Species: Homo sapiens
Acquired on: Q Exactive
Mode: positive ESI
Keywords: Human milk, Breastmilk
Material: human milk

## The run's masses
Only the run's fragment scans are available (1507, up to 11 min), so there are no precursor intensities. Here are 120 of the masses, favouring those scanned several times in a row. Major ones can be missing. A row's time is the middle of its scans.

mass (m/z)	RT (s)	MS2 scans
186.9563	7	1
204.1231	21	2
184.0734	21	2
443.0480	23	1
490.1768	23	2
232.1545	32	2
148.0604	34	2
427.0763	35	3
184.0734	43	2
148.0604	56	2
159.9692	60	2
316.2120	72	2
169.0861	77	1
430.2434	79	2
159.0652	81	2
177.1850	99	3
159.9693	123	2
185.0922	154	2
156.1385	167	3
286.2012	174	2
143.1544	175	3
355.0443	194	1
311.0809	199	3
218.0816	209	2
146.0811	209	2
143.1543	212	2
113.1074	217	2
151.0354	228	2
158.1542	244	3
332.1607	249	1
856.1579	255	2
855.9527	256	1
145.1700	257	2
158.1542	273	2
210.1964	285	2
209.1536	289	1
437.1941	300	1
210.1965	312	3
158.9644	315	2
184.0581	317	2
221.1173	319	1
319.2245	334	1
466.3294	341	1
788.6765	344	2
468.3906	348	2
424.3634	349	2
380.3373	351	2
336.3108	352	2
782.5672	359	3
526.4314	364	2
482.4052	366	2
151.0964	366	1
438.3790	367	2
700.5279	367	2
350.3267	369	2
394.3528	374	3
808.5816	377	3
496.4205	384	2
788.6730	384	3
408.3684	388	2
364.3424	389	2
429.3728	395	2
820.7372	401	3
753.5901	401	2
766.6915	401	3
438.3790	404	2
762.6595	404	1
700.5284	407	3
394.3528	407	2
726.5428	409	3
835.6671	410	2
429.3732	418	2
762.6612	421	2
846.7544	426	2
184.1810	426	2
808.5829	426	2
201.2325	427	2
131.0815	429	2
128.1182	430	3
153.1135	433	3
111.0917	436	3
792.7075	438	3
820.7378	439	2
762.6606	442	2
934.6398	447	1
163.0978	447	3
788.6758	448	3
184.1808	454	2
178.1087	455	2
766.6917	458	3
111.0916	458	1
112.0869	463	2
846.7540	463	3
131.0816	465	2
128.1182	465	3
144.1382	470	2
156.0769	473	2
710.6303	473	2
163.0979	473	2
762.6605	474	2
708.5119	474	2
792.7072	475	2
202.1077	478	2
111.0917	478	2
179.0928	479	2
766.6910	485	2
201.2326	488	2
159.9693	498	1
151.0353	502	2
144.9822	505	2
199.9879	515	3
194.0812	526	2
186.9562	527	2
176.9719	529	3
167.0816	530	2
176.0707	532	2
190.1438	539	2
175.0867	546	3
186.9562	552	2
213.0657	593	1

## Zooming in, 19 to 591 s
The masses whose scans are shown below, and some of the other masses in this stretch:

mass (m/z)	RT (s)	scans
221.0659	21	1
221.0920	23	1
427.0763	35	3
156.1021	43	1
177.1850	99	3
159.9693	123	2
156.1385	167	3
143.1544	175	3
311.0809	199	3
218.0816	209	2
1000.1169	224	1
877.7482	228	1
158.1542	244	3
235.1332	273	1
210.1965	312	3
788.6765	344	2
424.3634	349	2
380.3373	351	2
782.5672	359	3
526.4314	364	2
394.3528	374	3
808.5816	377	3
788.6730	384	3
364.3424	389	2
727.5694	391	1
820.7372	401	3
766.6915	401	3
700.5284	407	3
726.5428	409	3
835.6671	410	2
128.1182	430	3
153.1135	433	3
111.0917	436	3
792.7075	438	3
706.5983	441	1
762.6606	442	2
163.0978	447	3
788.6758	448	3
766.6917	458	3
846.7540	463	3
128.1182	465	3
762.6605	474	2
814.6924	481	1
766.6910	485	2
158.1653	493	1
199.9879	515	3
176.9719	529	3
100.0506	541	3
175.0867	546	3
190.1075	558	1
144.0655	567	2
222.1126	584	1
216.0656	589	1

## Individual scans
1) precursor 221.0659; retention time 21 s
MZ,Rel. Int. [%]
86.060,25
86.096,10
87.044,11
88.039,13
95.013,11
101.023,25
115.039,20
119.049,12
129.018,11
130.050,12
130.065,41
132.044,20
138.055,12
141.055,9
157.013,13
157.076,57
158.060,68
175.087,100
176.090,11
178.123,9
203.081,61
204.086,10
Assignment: Fragments with one fitting formula: 141.055 C7H9O3+, 138.055 C7H8NO2+, 130.050 C5H8NO3+, 129.018 C5H5O4+, 115.039 C5H7O3+, 101.023 C4H5O3+, 88.039 C3H6NO2+, 87.044 C4H7O2+, 86.060 C4H8NO+.

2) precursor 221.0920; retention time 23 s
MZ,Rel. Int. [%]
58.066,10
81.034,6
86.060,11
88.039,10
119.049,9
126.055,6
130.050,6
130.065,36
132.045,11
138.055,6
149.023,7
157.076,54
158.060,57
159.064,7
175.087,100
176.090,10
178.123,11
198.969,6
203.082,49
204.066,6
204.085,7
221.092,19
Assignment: Ion C11H13N2O3+, likely [M+H]+ of C11H12N2O3; structure open.
Possible structures for C11H12N2O3 [M+H]+ (probability): Oxindolylalanine, NC(CC1C(=O)Nc2ccccc21)C(=O)O: 0.28; O=CC1CC2(O)c3ccccc3NC2(O)N1: 0.06; other: 0.66
Peak assignments: 221.092: C11H13N2O3+ (precursor); 204.066: C11H10NO3+; 203.082: C11H11N2O2+; 175.087: C10H11N2O+; 158.060: C10H8NO+; 157.076: C10H9N2+; 149.023: C8H5O3+; 138.055: C7H8NO2+; 132.045: C8H6NO+; 130.065: C9H8N+; 130.050: C5H8NO3+; 126.055: C6H8NO2+; 119.049: C8H7O+; 88.039: C3H6NO2+; 86.060: C4H8NO+; 81.034: C5H5O+; 58.066: C3H8N+

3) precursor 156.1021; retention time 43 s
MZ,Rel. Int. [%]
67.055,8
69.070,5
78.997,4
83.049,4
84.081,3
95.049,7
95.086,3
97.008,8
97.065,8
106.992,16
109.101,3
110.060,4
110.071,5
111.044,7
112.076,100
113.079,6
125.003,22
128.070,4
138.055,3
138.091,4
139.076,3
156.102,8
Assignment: Composition C8H14NO2+; not identified further.
Possible structures for C8H13NO2 [M+H]+ (probability): 2-(7-oxoazepan-2-yl)acetaldehyde, O=CCC1CCCCC(=O)N1: 0.07; 2-[(2S,4S)-4-methyl-6-oxopiperidin-2-yl]acetaldehyde, CC1CC(=O)NC(CC=O)C1: 0.04; other: 0.89
Peak assignments: 156.102: C8H14NO2+ (precursor); 138.091: C8H12NO+; 128.070: C6H10NO2+; 112.076: C6H10NO+; 111.044: C6H7O2+; 110.060: C6H8NO+; 97.065: C6H9O+; 95.049: C6H7O+; 69.070: C5H9+; 67.055: C5H7+

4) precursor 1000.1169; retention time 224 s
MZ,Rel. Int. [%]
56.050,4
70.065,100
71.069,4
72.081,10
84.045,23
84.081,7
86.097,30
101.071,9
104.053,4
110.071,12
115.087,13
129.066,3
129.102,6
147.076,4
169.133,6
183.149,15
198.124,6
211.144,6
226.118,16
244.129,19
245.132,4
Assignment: Fragments with one fitting formula: 169.133 C9H17N2O+, 129.102 C6H13N2O+, 115.087 C5H11N2O+, 110.071 C5H8N3+, 101.071 C4H9N2O+, 86.097 C5H12N+, 84.081 C5H10N+, 84.045 C4H6NO+, 72.081 C4H10N+, 70.065 C4H8N+. Possible markers: 86.097 (leucine or isoleucine immonium), 84.045 (glutamate or glutamine fragment), 70.065 (proline immonium).

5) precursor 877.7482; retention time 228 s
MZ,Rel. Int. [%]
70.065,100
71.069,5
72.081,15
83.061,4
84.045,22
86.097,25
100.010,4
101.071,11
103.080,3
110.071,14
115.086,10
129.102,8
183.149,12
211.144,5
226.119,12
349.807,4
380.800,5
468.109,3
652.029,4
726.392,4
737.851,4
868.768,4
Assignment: Fragments with one fitting formula: 129.102 C6H13N2O+, 115.086 C5H11N2O+, 110.071 C5H8N3+, 101.071 C4H9N2O+, 86.097 C5H12N+, 84.045 C4H6NO+, 72.081 C4H10N+, 70.065 C4H8N+. Possible markers: 86.097 (leucine or isoleucine immonium), 84.045 (glutamate or glutamine fragment), 70.065 (proline immonium).

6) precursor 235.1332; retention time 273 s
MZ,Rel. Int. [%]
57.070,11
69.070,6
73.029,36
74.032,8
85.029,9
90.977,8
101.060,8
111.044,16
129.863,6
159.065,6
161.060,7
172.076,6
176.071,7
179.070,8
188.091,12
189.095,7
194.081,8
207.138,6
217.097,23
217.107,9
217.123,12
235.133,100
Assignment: Composition C14H19O3+; not identified further.
Possible structures for C14H18O3 [M+H]+ (probability): Stiripentol, CC(C)(C)C(O)C=Cc1ccc2c(c1)OCO2: 0.39; other: 0.61
Peak assignments: 235.133: C14H19O3+ (precursor); 217.123: C14H17O2+; 207.138: C13H19O2+; 179.070: C10H11O3+; 161.060: C10H9O2+; 111.044: C6H7O2+; 101.060: C5H9O2+; 85.029: C4H5O2+; 73.029: C3H5O2+; 69.070: C5H9+; 57.070: C4H9+

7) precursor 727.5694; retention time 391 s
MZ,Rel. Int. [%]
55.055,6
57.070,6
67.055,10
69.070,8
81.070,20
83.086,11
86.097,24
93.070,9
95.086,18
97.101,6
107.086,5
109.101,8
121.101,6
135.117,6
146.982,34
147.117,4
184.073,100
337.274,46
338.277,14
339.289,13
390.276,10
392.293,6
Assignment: Tentative composition C39H81N2NaO6P+.
Peak assignments: 146.982: C2H5NaO4P+; 135.117: C10H15+; 121.101: C9H13+; 109.101: C8H13+; 107.086: C8H11+; 97.101: C7H13+; 95.086: C7H11+; 93.070: C7H9+; 86.097: C5H12N+; 83.086: C6H11+; 81.070: C6H9+; 69.070: C5H9+; 67.055: C5H7+; 57.070: C4H9+; 55.055: C4H7+

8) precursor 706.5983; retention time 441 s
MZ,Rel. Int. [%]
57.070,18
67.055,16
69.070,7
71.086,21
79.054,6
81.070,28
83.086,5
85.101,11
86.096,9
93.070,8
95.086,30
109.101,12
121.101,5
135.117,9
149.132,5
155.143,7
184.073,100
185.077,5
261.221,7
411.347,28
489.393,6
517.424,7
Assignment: Lipid: TG 40:3 (C43H76O6, [M+NH4]+).
Peak assignments: 489.393: C31H53O4+; 411.347: C25H47O4+; 261.221: C18H29O+; 155.143: C10H19O+; 149.132: C11H17+; 135.117: C10H15+; 121.101: C9H13+; 109.101: C8H13+; 95.086: C7H11+; 93.070: C7H9+; 85.101: C6H13+; 83.086: C6H11+; 81.070: C6H9+; 79.054: C6H7+; 71.086: C5H11+; 69.070: C5H9+; 67.055: C5H7+; 57.070: C4H9+

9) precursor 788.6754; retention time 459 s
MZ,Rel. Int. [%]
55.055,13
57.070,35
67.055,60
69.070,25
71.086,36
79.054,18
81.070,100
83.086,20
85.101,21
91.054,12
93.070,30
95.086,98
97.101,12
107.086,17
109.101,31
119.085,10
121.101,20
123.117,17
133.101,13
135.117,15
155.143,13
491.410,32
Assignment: Composition C47H91NNaO6+; not identified further. This ion alone may not settle the call.
Peak assignments: 491.410: C31H55O4+; 155.143: C10H19O+; 135.117: C10H15+; 133.101: C10H13+; 123.117: C9H15+; 121.101: C9H13+; 119.085: C9H11+; 109.101: C8H13+; 107.086: C8H11+; 97.101: C7H13+; 95.086: C7H11+; 93.070: C7H9+; 91.054: C7H7+; 85.101: C6H13+; 83.086: C6H11+; 81.070: C6H9+; 79.054: C6H7+; 71.086: C5H11+; 69.070: C5H9+; 67.055: C5H7+; 57.070: C4H9+; 55.055: C4H7+

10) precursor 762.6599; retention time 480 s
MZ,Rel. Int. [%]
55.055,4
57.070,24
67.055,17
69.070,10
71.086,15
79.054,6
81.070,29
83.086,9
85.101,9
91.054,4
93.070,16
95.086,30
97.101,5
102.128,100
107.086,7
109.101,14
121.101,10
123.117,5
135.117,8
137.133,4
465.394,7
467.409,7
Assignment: Composition C47H88NO6+; not identified further. Class: Glycerolipids.
Peak assignments: 467.409: C29H55O4+; 465.394: C29H53O4+; 135.117: C10H15+; 123.117: C9H15+; 121.101: C9H13+; 109.101: C8H13+; 107.086: C8H11+; 97.101: C7H13+; 95.086: C7H11+; 93.070: C7H9+; 85.101: C6H13+; 83.086: C6H11+; 81.070: C6H9+; 79.054: C6H7+; 71.086: C5H11+; 69.070: C5H9+; 67.055: C5H7+; 57.070: C4H9+; 55.055: C4H7+

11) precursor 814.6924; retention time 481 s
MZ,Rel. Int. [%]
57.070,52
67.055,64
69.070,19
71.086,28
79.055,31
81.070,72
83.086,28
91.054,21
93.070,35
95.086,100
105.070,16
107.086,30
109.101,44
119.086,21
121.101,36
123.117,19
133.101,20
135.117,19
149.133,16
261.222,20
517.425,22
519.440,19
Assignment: Composition C49H93NNaO6+; not identified further. This ion alone may not settle the call.
Peak assignments: 517.425: C33H57O4+; 261.222: C18H29O+; 149.133: C11H17+; 135.117: C10H15+; 133.101: C10H13+; 123.117: C9H15+; 121.101: C9H13+; 119.086: C9H11+; 109.101: C8H13+; 107.086: C8H11+; 105.070: C8H9+; 95.086: C7H11+; 93.070: C7H9+; 91.054: C7H7+; 83.086: C6H11+; 81.070: C6H9+; 79.055: C6H7+; 71.086: C5H11+; 69.070: C5H9+; 67.055: C5H7+; 57.070: C4H9+

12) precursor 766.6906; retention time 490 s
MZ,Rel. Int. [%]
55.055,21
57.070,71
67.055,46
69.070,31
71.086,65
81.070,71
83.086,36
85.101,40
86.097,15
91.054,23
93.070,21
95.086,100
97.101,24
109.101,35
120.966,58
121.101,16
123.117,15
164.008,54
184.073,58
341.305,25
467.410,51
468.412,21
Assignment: Formula only (level 4): ion C47H92NO6+; adduct uncertain.
Peak assignments: 467.410: C29H55O4+; 341.305: C21H41O3+; 123.117: C9H15+; 121.101: C9H13+; 109.101: C8H13+; 97.101: C7H13+; 95.086: C7H11+; 93.070: C7H9+; 91.054: C7H7+; 86.097: C5H12N+; 85.101: C6H13+; 83.086: C6H11+; 81.070: C6H9+; 71.086: C5H11+; 69.070: C5H9+; 67.055: C5H7+; 57.070: C4H9+; 55.055: C4H7+

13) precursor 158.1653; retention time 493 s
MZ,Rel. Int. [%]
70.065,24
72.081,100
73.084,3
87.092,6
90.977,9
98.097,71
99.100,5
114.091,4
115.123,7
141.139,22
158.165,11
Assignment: Ion C8H20N3+, likely [M+H]+ of C8H19N3; structure open. Class: Organonitrogen compounds.
Possible structures for C8H19N3 [M+H]+ (probability): 1,4,7-Triazacycloundecane, C1CCNCCNCCNC1: 0.50; 1,4,8-triazacycloundecane, C1CNCCCNCCNC1: 0.05; other: 0.45
Peak assignments: 158.165: C8H20N3+ (precursor); 141.139: C8H17N2+; 115.123: C6H15N2+; 98.097: C6H12N+; 87.092: C4H11N2+; 72.081: C4H10N+; 70.065: C4H8N+

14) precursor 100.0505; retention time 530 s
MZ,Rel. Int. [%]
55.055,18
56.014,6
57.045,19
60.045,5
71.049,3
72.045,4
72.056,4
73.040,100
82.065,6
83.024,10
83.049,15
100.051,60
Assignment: Ion C3H6N3O+, likely [M+H]+ of C3H5N3O; structure open.
Possible structures for C3H5N3O [M+H]+ (probability): cyanomethylurea, N#CCNC(N)=O: 0.13; 5-amino-1H-imidazol-4-ol, Nc1[nH]cnc1O: 0.07; N=C1OC(=N)C1N (in silico): 0.06; 4-amino-1,3-dihydroimidazol-2-one, Nc1c[nH]c(=O)[nH]1: 0.05; 2,5-dihydro-1H-1,3,5-triazin-6-one, O=C1NC=NCN1: 0.05; other: 0.64
Peak assignments: 100.051: C3H6N3O+ (precursor); 83.024: C3H3N2O+; 73.040: C2H5N2O+; 60.045: C2H6NO+; 57.045: C2H5N2+; 56.014: C2H2NO+

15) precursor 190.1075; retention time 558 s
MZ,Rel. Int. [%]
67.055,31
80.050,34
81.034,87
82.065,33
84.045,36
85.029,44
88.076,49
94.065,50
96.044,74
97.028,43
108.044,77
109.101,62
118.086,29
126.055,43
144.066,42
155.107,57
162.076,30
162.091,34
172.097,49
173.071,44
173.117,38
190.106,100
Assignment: Tentative composition C8H16NO4+.
Peak assignments: 190.106: C8H16NO4+ (precursor); 172.097: C8H14NO3+; 162.076: C6H12NO4+; 144.066: C6H10NO3+; 126.055: C6H8NO2+; 118.086: C5H12NO2+; 108.044: C6H6NO+; 97.028: C5H5O2+; 96.044: C5H6NO+; 94.065: C6H8N+; 88.076: C4H10NO+; 85.029: C4H5O2+; 84.045: C4H6NO+; 82.065: C5H8N+; 81.034: C5H5O+; 80.050: C5H6N+; 67.055: C5H7+

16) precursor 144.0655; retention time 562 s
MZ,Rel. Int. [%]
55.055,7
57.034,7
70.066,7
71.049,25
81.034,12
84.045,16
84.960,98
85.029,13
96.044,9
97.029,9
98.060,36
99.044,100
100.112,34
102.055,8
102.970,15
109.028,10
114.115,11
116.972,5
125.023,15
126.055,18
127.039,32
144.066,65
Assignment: Composition C6H10NO3+; not identified further.
Peak assignments: 144.066: C6H10NO3+ (precursor); 127.039: C6H7O3+; 126.055: C6H8NO2+; 109.028: C6H5O2+; 102.055: C4H8NO2+; 99.044: C5H7O2+; 98.060: C5H8NO+; 97.029: C5H5O2+; 96.044: C5H6NO+; 85.029: C4H5O2+; 84.045: C4H6NO+; 81.034: C5H5O+; 71.049: C4H7O+; 70.066: C4H8N+; 57.034: C3H5O+; 55.055: C4H7+

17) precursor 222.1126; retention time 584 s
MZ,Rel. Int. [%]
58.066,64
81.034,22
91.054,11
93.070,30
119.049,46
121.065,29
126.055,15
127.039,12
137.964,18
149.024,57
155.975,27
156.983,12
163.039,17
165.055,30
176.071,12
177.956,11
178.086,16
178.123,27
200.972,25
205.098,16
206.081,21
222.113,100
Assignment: Composition C12H16NO3+; not identified further.
Peak assignments: 222.113: C12H16NO3+ (precursor); 206.081: C11H12NO3+; 178.123: C11H16NO+; 178.086: C10H12NO2+; 176.071: C10H10NO2+; 165.055: C9H9O3+; 163.039: C9H7O3+; 149.024: C8H5O3+; 127.039: C6H7O3+; 126.055: C6H8NO2+; 121.065: C8H9O+; 119.049: C8H7O+; 93.070: C7H9+; 91.054: C7H7+; 81.034: C5H5O+; 58.066: C3H8N+

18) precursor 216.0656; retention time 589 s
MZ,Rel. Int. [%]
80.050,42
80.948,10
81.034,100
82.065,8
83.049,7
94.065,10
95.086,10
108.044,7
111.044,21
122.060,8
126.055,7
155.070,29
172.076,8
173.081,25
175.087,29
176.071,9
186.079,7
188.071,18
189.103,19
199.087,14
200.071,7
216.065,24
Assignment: Composition C12H10NO3+; not identified further. This ion alone may not settle the call.
Peak assignments: 216.065: C12H10NO3+ (precursor); 188.071: C11H10NO2+; 172.076: C11H10NO+; 111.044: C6H7O2+; 108.044: C6H6NO+; 81.034: C5H5O+; 80.050: C5H6N+

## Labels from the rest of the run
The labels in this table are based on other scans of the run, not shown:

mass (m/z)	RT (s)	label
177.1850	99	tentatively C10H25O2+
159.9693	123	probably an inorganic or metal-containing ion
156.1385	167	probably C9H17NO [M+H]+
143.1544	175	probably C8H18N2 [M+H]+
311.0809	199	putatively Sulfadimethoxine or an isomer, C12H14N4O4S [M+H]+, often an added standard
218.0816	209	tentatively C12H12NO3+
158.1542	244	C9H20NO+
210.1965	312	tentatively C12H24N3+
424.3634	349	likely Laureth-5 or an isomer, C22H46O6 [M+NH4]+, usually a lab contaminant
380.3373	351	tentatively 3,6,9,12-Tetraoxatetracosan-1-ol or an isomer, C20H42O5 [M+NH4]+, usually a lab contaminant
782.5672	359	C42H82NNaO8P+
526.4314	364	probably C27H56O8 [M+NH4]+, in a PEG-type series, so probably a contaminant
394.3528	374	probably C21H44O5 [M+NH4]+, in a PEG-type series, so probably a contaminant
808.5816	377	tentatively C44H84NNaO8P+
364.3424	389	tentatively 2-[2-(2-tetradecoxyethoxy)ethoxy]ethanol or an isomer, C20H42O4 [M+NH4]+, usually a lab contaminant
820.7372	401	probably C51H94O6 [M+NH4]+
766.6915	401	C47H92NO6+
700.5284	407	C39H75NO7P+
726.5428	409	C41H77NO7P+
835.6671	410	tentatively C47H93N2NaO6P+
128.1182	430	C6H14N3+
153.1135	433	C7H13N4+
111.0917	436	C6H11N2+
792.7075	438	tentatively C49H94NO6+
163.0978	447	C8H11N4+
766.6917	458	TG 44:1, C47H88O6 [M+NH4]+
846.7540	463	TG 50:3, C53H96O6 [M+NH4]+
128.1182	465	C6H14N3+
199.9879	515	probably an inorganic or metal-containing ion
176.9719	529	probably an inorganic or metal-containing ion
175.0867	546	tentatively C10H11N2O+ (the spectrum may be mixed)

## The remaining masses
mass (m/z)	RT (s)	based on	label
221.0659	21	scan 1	unlabelled
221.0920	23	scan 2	probably C11H12N2O3 [M+H]+
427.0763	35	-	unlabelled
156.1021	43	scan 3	C8H14NO2+
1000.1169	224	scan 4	unlabelled
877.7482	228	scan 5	unlabelled
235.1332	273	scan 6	C14H19O3+
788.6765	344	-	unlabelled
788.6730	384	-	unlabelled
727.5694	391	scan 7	tentatively C39H81N2NaO6P+
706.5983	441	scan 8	TG 40:3, C43H76O6 [M+NH4]+
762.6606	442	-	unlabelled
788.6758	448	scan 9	probably C47H91NNaO6+
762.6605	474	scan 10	C47H88NO6+
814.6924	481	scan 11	probably C49H93NNaO6+
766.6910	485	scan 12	C47H92NO6+
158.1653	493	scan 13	probably C8H19N3 [M+H]+
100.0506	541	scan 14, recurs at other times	probably C3H5N3O [M+H]+ (perhaps background, or a peak's tail)
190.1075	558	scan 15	tentatively C8H16NO4+
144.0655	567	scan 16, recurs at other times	C6H10NO3+ (perhaps background, or a peak's tail)
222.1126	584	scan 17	C12H16NO3+
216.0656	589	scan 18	probably C12H10NO3+